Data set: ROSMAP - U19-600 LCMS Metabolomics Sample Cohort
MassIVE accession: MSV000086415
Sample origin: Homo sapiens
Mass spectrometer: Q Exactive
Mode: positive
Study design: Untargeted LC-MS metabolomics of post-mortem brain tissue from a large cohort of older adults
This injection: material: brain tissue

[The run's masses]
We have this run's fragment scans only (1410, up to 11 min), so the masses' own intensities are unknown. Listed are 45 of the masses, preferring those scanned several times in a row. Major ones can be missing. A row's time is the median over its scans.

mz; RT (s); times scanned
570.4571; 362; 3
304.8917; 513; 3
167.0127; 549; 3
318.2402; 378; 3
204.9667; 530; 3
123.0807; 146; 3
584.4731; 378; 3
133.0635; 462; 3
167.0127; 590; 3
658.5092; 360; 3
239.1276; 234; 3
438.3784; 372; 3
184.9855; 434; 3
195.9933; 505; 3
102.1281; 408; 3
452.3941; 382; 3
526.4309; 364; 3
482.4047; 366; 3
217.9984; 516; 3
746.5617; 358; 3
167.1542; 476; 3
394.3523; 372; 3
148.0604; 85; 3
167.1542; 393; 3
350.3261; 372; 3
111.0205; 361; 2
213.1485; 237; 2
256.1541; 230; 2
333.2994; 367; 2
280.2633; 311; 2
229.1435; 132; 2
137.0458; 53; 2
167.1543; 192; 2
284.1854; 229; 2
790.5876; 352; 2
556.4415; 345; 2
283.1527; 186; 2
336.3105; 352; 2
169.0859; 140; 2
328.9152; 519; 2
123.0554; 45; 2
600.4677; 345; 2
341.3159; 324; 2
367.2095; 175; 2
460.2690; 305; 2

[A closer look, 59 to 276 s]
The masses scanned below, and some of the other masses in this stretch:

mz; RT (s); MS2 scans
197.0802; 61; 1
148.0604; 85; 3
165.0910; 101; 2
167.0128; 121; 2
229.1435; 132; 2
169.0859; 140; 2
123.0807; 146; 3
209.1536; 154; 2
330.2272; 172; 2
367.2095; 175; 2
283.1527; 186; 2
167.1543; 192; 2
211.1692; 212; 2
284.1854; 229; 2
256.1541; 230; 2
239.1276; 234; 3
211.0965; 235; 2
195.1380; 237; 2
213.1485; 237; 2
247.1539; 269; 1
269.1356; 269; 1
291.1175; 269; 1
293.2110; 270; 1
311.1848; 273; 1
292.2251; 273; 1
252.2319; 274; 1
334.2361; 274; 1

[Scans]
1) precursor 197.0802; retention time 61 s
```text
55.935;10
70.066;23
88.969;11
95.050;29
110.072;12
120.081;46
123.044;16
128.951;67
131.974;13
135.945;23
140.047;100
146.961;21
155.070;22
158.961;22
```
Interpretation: Neutral losses: C2H2O to 155.070. Low-mass fragments fit 155.070 C8H11O3+, 123.044 C7H7O2+, 120.081 C8H10N+, 95.050 C6H7O+. Commonly read as 120.081 (phenylalanine immonium), though other structures fit. No confident formula. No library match.

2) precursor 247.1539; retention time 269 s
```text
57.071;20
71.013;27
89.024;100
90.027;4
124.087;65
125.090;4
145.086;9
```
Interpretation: Tentatively dibutyl (s)-malate, CCCCOC(=O)CC(O)C(=O)OCCCC (C12H22O5, [M+H]+). (p = 0.67). Class: Hydroxy acids and derivatives.
Peak formulas, by exact mass:
145.086 C7H13O3+
89.024 C3H5O3+
71.013 C3H3O2+
57.071 C4H9+
Ranked candidates for C12H22O5 [M+H]+:
dibutyl (s)-malate, CCCCOC(=O)CC(O)C(=O)OCCCC: 67%
something else: 33%

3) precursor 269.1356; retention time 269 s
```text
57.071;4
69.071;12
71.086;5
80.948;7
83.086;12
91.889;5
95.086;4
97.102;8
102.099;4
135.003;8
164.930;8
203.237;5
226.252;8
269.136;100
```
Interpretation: Appears at about the same time as scan 2, and the two masses fit one molecule, C12H22O5, as [M+H]+ there and [M+Na]+ here. That would make the ion C12H22NaO5+.

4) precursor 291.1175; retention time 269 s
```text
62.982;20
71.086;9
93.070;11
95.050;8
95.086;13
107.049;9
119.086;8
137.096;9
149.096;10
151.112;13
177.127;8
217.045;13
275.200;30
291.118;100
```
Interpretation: Comes out with scan 2, and together they fit one molecule, C12H22O5, as [M+H]+ there and [M+2Na-H]+ here. Going by this scan only: Low-mass fragments fit 151.112 C10H15O+, 149.096 C10H13O+, 137.096 C9H13O+, 119.086 C9H11+, 107.049 C7H7O+, 95.086 C7H11+, 95.050 C6H7O+, 93.070 C7H9+. No confident formula. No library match.

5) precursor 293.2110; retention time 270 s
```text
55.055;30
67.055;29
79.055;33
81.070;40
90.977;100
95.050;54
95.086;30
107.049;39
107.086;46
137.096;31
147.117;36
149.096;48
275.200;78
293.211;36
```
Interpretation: Composition C18H29O3+; not identified further. (p = 1.00).
Peak formulas, by exact mass:
293.211 precursor
149.096 C10H13O+
147.117 C11H15+
137.096 C9H13O+
107.086 C8H11+
107.049 C7H7O+
95.086 C7H11+
95.050 C6H7O+
81.070 C6H9+
79.055 C6H7+
67.055 C5H7+
55.055 C4H7+

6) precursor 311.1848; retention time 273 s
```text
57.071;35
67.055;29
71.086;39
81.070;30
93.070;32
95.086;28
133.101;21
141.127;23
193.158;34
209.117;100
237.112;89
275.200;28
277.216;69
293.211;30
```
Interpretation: Ion C17H27O5+, likely [M+H]+ of C17H26O5; structure open. (p = 0.81).
Peak formulas, by exact mass:
237.112 C13H17O4+ loss of C4H10O
209.117 C12H17O3+
193.158 C13H21O+
141.127 C9H17O+
133.101 C10H13+
95.086 C7H11+
93.070 C7H9+
81.070 C6H9+
71.086 C5H11+
67.055 C5H7+
57.071 C4H9+

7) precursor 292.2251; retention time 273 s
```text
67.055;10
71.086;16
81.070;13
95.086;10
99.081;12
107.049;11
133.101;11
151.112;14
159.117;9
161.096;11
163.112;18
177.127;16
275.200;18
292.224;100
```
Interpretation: Neutral losses: NH3 to 275.200. Low-mass fragments fit 163.112 C11H15O+, 159.117 C12H15+, 151.112 C10H15O+, 133.101 C10H13+, 99.081 C6H11O+, 95.086 C7H11+, 81.070 C6H9+. No confident formula. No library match.

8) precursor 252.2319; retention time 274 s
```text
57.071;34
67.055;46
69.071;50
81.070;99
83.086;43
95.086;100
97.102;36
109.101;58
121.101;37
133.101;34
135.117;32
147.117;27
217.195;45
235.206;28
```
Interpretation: Tentatively the lipid FA 16:2 amide (C16H29NO, [M+H]+). (p = 0.54).
Peak formulas, by exact mass:
235.206 C16H27O+ loss of NH3
217.195 C16H25+ loss of H2O + NH3
135.117 C10H15+
133.101 C10H13+
121.101 C9H13+
109.101 C8H13+
97.102 C7H13+
95.086 C7H11+
83.086 C6H11+
81.070 C6H9+
69.071 C5H9+
67.055 C5H7+
57.071 C4H9+

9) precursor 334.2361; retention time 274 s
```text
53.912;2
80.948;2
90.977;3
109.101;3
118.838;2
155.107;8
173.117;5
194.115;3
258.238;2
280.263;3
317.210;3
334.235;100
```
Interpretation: Ion formula probably C18H33NNaO3+. A better scan would help confirm this. (p = 0.72).
Peak formulas, by exact mass:
334.235 precursor
317.210 C18H30NaO3+ loss of NH3
194.115 C9H17NNaO2+
173.117 C9H17O3+
155.107 C9H15O2+
109.101 C8H13+

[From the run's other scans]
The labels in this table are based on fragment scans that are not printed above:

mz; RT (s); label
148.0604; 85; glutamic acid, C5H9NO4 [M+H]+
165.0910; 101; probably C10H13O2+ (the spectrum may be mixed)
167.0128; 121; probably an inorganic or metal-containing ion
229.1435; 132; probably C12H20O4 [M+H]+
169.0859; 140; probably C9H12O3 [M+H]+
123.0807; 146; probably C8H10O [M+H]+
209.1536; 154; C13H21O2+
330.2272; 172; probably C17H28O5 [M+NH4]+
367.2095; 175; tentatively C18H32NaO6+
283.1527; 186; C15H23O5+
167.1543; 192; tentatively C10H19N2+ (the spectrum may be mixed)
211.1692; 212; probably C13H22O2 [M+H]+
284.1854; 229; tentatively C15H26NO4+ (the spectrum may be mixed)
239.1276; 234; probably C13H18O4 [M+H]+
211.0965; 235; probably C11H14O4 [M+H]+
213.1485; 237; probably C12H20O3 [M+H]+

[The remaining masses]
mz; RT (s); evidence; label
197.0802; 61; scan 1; unassigned
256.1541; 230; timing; probably [M+NH4]+ of the molecule that gives 239.1276 (C13H18O4)
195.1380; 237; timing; probably [M+H-H2O]+ of the molecule that gives 213.1485 (C12H20O3)
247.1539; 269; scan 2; tentatively dibutyl (s)-malate, C12H22O5 [M+H]+, usually a lab contaminant
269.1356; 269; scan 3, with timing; probably [M+Na]+ of the molecule that gives 247.1539 (tentatively dibutyl (s)-malate), usually a lab contaminant
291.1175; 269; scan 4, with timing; probably [M+2Na-H]+ of the molecule that gives 247.1539 (tentatively dibutyl (s)-malate), usually a lab contaminant
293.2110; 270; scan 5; C18H29O3+
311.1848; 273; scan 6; probably C17H26O5 [M+H]+
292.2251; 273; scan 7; unassigned
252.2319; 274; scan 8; tentatively FA 16:2 amide, C16H29NO [M+H]+
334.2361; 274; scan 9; tentatively C18H33NNaO3+

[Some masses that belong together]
- At 234 s, 2 masses probably come from one molecule, C13H18O4: 239.1276 [M+H]+ and 256.1541 [M+NH4]+.
- At 237 s, 2 masses probably come from one molecule, C12H20O3: 213.1485 [M+H]+ and 195.1380 [M+H-H2O]+.
- At 269 s, 3 masses probably come from one molecule, tentatively dibutyl (s)-malate (C12H22O5), usually a lab contaminant: 247.1539 [M+H]+, 269.1356 [M+Na]+ and 291.1175 [M+2Na-H]+.